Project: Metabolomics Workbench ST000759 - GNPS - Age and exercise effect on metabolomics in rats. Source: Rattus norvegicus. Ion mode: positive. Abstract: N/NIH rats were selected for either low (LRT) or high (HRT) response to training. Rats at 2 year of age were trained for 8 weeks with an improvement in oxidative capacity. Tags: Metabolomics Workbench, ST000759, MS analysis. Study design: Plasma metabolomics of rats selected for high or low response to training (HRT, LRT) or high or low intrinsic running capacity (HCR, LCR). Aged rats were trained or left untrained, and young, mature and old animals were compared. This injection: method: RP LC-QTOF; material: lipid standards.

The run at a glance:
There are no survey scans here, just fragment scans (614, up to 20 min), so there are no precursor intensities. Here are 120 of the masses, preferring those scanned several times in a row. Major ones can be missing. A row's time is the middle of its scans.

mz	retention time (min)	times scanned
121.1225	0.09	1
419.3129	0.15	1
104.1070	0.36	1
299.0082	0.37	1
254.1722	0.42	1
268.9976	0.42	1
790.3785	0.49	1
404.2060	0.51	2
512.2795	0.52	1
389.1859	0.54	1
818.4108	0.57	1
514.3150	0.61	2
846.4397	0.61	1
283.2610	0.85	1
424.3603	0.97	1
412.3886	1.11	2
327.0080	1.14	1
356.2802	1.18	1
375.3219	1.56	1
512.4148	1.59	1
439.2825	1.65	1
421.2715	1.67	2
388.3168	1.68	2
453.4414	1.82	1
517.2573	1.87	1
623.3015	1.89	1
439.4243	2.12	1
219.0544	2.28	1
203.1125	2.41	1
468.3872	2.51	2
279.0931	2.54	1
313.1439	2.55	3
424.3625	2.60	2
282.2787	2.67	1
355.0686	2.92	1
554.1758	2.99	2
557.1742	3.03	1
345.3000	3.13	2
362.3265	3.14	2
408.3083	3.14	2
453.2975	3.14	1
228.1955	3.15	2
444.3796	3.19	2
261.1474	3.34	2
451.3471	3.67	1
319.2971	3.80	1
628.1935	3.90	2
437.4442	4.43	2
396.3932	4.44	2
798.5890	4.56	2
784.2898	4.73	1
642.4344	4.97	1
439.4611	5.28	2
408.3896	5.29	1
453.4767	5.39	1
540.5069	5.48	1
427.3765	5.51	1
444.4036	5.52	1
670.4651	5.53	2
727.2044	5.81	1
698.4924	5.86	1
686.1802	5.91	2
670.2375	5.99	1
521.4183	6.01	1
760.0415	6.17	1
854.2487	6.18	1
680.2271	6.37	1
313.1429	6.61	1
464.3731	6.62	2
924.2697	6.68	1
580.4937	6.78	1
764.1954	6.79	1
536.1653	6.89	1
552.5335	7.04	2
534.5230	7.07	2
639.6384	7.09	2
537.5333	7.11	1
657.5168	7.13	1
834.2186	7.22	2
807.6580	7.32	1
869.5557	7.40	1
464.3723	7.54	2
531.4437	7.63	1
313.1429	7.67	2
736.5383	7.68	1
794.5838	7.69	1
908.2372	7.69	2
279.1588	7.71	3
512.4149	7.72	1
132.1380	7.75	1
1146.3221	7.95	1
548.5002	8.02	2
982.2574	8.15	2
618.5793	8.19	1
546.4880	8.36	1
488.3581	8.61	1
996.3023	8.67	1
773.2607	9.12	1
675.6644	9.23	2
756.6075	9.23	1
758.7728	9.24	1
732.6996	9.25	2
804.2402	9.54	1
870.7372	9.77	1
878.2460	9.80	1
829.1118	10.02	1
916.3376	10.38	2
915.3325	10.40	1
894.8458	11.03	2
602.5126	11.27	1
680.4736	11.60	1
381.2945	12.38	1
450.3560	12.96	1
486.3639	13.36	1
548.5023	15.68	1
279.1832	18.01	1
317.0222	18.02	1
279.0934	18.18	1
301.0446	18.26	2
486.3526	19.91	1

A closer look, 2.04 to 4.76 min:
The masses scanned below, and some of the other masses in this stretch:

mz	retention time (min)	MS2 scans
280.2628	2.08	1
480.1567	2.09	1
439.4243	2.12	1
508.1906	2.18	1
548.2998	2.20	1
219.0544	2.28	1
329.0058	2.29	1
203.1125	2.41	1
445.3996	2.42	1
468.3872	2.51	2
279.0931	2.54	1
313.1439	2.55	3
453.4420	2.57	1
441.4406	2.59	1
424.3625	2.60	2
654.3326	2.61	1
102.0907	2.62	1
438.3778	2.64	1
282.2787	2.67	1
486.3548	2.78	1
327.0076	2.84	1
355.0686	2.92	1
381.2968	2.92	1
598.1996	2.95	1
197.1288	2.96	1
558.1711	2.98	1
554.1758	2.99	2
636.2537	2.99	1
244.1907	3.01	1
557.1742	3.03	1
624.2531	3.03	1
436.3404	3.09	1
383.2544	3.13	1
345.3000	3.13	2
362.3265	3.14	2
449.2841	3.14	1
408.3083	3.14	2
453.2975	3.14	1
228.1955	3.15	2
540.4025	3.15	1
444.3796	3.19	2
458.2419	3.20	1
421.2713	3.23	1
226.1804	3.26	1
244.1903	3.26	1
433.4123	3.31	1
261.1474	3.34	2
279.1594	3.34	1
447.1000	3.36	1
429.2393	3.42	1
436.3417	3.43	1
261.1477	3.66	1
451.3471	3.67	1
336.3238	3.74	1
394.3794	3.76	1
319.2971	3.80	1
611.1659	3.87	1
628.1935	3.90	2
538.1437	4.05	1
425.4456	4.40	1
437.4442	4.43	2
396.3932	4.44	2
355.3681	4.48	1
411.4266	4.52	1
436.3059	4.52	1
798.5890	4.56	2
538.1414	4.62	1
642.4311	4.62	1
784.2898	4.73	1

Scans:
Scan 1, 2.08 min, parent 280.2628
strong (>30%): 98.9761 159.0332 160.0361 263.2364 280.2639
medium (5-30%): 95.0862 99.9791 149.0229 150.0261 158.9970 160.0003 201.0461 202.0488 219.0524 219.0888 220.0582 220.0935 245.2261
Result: Ion formula probably C18H34NO+. Much of the strong signal is not assigned to this ion.

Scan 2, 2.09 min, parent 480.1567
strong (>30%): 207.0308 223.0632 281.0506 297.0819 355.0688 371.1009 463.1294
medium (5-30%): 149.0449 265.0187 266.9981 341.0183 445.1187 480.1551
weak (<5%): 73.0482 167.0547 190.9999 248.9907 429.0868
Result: Mass differences fit NH3 to 463.1294, H2O + NH3 to 445.1187. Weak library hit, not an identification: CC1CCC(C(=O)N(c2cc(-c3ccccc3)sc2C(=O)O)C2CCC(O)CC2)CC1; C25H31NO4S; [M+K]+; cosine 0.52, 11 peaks.

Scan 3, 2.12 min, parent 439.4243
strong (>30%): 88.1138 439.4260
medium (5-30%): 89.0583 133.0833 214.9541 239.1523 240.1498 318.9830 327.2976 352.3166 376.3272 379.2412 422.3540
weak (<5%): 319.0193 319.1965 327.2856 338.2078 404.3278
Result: Ion formula probably C27H55N2O2+.

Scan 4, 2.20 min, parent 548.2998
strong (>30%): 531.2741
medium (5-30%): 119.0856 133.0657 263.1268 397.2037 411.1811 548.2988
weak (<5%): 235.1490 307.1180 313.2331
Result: Ion C33H42NO6+, likely [M+NH4]+ of C33H38O6; structure open. Estimated probability 0.90.
Peak formulas, by exact mass: 548.2988 C33H42NO6+ (precursor); 531.2741 C33H39O6+; 411.1811 C24H27O6+; 263.1268 C15H19O4+; 133.0657 C9H9O+; 119.0856 C9H11+

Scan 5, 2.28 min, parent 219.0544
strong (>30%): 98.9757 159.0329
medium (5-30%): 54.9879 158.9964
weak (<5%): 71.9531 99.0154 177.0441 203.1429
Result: Reads as metal adduct ion. Estimated probability 0.60.

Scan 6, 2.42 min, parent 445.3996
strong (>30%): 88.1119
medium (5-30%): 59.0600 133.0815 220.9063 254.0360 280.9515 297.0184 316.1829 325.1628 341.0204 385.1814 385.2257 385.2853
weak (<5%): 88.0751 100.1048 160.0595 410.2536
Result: Fragments with one fitting formula: 88.1119 C5H14N+, 59.0600 C2H7N2+.

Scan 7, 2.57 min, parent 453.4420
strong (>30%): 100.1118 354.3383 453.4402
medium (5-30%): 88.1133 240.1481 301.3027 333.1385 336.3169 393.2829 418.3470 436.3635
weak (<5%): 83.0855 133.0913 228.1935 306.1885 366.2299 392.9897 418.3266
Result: Fragments with one fitting formula: 100.1118 C6H14N+, 88.1133 C5H14N+, 83.0855 C6H11+.

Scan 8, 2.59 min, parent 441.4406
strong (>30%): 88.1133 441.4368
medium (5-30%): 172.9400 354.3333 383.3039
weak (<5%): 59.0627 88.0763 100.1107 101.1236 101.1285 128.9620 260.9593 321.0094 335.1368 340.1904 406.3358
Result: Fragments with one fitting formula: 88.1133 C5H14N+. Formula candidates: C27H57N2O2+ 0.21.

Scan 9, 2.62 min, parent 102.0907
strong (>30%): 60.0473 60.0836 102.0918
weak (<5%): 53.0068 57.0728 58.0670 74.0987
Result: Ion formula probably C5H12NO+.

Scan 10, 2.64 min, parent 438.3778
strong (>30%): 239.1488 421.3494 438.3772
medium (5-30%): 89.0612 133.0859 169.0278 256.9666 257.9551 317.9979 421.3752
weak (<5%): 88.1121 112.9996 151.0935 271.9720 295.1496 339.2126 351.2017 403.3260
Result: Mass differences fit NH3 to 421.3494. Fragments with one fitting formula: 89.0612 C4H9O2+, 88.1121 C5H14N+. Often a marker: 89.0612 (polyethylene glycol unit); isomers are possible.

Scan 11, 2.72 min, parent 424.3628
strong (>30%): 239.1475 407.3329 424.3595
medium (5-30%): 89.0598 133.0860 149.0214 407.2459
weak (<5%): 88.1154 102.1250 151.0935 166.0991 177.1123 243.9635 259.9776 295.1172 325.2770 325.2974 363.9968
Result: [M+NH4]+ of C22H46O6: Laureth-5, CCCCCCCCCCCCOCCOCCOCCOCCOCCO, or an isomer much like it. Estimated probability 0.93.
Peak formulas, by exact mass: 424.3595 C22H50NO6+ (precursor); 407.3329 C22H47O6+; 325.2770 C20H37O3+; 239.1475 C10H23O6+
Structure candidates for C22H46O6 [M+NH4]+, most likely first: Laureth-5, CCCCCCCCCCCCOCCOCCOCCOCCOCCO: 0.38; CCCCCCCCCCC(C)OCCOCCOCCOCCOCCO: 0.04; other: 0.58

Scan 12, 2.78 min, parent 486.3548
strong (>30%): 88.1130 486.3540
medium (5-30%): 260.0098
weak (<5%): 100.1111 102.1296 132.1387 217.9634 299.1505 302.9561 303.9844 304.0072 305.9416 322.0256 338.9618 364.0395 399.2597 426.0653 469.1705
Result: Fragments with one fitting formula: 100.1111 C6H14N+, 88.1130 C5H14N+. Formula candidates: C30H48NO4+ 0.20.

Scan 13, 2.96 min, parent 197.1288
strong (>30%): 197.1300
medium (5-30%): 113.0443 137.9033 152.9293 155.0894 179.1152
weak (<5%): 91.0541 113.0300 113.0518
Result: Ion formula probably C10H17N2O2+. Another ion of the same compound would help confirm this.

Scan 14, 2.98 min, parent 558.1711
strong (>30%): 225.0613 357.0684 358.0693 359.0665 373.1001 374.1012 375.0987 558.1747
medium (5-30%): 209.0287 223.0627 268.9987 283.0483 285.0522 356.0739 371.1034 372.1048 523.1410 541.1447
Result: Mass differences fit NH3 to 541.1447. Formula candidates: C26H28N3O11+ 0.26.

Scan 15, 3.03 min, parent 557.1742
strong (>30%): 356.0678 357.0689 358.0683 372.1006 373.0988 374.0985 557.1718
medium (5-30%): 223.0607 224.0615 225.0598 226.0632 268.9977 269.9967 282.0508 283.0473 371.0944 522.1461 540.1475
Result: Mass differences fit NH3 to 540.1475. Formula candidates: C27H29N2O11+ 0.18; C27H30ClN4O7+ 0.09.

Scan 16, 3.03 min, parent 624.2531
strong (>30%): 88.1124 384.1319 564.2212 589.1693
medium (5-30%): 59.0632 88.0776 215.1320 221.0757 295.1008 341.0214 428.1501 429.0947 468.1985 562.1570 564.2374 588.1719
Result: Mass differences fit C2H4O2 to 564.2374. Fragments with one fitting formula: 88.1124 C5H14N+.

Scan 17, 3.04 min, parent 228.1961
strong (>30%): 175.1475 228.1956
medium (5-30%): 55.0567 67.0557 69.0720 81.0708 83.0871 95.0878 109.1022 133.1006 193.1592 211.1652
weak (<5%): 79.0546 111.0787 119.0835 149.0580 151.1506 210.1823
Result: Ion formula C13H26NO2+; adduct and structure open. Estimated probability 1.00.
Peak formulas, by exact mass: 228.1956 C13H26NO2+ (precursor); 193.1592 C13H21O+; 175.1475 C13H19+; 133.1006 C10H13+; 111.0787 C7H11O+; 109.1022 C8H13+; 83.0871 C6H11+; 81.0708 C6H9+; 79.0546 C6H7+; 67.0557 C5H7+

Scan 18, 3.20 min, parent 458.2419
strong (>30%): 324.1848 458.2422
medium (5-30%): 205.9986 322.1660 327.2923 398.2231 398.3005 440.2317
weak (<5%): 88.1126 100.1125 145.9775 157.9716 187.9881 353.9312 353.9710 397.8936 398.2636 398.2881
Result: Mass differences fit H2O to 440.2317, C2H4O2 to 398.2231. Fragments with one fitting formula: 88.1126 C5H14N+.

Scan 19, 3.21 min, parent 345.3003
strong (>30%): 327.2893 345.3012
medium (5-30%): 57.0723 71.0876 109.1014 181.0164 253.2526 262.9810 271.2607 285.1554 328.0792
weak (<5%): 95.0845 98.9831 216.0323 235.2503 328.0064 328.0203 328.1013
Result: Ion formula C20H41O4+; adduct and structure open. Another ion of the same compound would help confirm this. Estimated probability 0.96.
Peak formulas, by exact mass: 345.3012 C20H41O4+ (precursor); 327.2893 C20H39O3+; 271.2607 C17H35O2+; 253.2526 C17H33O+; 109.1014 C8H13+

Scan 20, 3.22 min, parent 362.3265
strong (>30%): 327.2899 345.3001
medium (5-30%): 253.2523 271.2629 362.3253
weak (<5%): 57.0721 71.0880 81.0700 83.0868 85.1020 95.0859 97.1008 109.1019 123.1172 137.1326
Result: Likely the lipid MG 17:0 (C20H40O4, [M+NH4]+). Estimated probability 0.83.
Peak formulas, by exact mass: 362.3253 C20H44NO4+ (precursor); 345.3001 C20H41O4+; 327.2899 C20H39O3+; 271.2629 C17H35O2+; 253.2523 C17H33O+

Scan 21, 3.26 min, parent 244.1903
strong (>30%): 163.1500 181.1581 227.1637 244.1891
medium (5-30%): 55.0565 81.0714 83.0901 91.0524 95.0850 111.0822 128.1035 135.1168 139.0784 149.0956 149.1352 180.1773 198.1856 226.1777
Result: Ion formula C13H26NO3+; adduct and structure open. Estimated probability 1.00.
Peak formulas, by exact mass: 244.1891 C13H26NO3+ (precursor); 227.1637 C13H23O3+; 226.1777 C13H24NO2+; 198.1856 C12H24NO+; 181.1581 C12H21O+; 163.1500 C12H19+; 149.0956 C10H13O+; 135.1168 C10H15+; 111.0822 C7H11O+; 95.0850 C7H11+; 81.0714 C6H9+
Structure candidates for C13H25NO3 [M+H]+, most likely first: 13-amino-13-oxotridecanoic acid, NC(=O)CCCCCCCCCCCC(=O)O (in silico): 0.11; other: 0.89

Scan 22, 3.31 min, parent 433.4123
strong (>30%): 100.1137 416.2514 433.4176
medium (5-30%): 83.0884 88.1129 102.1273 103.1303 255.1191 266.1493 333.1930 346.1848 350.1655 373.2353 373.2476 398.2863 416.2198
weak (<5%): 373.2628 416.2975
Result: Fragments with one fitting formula: 102.1273 C6H16N+, 100.1137 C6H14N+, 88.1129 C5H14N+.

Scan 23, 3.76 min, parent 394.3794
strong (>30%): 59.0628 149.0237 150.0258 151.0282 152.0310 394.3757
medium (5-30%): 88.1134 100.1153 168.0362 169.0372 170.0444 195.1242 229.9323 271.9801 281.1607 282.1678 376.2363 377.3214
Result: Fragments with one fitting formula: 88.1134 C5H14N+.

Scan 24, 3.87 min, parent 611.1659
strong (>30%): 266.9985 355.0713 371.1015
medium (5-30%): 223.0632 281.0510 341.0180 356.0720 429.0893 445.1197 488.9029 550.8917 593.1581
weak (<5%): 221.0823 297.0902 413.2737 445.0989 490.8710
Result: Reads as siloxane background ion. Estimated probability 0.95.

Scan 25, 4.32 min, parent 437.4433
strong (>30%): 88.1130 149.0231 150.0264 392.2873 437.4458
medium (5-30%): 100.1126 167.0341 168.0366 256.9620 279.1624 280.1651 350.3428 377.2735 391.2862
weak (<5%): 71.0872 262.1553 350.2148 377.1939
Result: Fragments with one fitting formula: 100.1126 C6H14N+, 88.1130 C5H14N+.

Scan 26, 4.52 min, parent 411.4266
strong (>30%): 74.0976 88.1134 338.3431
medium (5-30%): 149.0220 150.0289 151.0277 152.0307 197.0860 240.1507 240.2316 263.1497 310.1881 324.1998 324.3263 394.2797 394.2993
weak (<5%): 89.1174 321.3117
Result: Fragments with one fitting formula: 88.1134 C5H14N+, 74.0976 C4H12N+.

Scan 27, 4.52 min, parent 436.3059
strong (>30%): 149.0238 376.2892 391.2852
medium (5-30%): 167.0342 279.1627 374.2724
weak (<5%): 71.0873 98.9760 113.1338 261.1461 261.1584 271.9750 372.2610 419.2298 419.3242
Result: Mass differences fit CH3NO to 391.2852. Formula candidates: C22H46NO5S+ 0.15.

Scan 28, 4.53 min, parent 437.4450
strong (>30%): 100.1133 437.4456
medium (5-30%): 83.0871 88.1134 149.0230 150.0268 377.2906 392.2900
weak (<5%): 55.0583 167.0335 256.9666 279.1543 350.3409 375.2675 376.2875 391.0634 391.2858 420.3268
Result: Ion C28H57N2O+, likely [M+H]+ of C28H56N2O; structure open. Estimated probability 0.96.
Peak formulas, by exact mass: 437.4456 C28H57N2O+ (precursor); 100.1133 C6H14N+; 88.1134 C5H14N+; 83.0871 C6H11+

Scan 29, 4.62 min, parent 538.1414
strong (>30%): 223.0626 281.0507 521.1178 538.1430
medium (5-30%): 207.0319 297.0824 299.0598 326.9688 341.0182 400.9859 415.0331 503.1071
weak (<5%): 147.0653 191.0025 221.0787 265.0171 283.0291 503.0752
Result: Reads as siloxane background ion. Estimated probability 0.95.

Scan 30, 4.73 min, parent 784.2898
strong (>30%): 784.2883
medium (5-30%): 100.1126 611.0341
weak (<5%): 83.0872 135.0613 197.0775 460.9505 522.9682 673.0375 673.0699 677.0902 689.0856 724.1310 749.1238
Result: Fragments with one fitting formula: 100.1126 C6H14N+, 83.0872 C6H11+.

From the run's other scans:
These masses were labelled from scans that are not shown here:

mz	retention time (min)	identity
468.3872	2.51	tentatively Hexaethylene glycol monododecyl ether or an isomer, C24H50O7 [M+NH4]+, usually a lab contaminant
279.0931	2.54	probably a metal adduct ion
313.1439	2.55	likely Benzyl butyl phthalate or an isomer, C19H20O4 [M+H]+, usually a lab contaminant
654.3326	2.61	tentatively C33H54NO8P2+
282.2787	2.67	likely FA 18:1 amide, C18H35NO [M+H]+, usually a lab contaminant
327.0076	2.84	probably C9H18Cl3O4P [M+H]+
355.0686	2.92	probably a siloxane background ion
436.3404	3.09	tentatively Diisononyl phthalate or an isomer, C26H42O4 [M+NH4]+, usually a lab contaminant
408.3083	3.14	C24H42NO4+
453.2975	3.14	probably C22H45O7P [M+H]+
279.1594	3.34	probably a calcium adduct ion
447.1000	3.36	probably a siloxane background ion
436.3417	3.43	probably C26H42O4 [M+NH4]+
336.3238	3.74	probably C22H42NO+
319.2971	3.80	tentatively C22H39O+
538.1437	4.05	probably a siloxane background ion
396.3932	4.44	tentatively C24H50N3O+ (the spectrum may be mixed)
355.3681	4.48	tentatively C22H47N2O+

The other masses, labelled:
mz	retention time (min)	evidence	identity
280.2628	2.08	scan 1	tentatively C18H34NO+ (the spectrum may be mixed)
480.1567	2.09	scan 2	unknown
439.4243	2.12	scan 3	tentatively C27H55N2O2+
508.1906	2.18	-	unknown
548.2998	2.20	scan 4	probably C33H38O6 [M+NH4]+
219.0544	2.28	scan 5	probably a metal adduct ion
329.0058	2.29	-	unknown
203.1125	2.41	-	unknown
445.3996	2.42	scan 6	unknown
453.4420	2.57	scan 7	unknown
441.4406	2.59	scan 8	unknown
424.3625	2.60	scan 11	Laureth-5 or an isomer, C22H46O6 [M+NH4]+, usually a lab contaminant
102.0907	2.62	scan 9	tentatively C5H12NO+
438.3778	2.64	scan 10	unknown
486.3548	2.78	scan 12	unknown
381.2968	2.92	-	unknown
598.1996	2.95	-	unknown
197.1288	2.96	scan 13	tentatively C10H17N2O2+
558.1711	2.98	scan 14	unknown
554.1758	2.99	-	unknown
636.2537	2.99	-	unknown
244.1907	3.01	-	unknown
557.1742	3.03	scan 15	unknown
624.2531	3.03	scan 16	unknown
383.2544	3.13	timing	probably [M+K]+ of the molecule that gives 362.3265 (likely MG 17:0)
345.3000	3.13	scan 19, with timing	probably [M+H]+ of the molecule that gives 362.3265 (likely MG 17:0)
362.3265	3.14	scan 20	likely MG 17:0, C20H40O4 [M+NH4]+
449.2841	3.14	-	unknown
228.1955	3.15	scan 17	C13H26NO2+
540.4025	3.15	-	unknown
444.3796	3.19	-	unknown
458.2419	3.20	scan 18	unknown
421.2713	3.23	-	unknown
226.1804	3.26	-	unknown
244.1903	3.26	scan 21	C13H26NO3+
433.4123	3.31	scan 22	unknown
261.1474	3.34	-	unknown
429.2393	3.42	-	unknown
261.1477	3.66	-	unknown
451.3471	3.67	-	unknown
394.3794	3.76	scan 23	unknown
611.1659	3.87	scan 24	probably a siloxane background ion
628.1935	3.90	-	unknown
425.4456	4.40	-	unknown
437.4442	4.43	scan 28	probably C28H56N2O [M+H]+
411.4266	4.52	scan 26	unknown
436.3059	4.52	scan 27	unknown
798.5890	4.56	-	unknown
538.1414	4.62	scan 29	probably a siloxane background ion
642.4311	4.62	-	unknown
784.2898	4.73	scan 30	unknown

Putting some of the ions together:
- At 3.14 min, 3 masses probably come from one molecule, likely MG 17:0 (C20H40O4): 362.3265 [M+NH4]+, 345.3000 [M+H]+ and 383.2544 [M+K]+.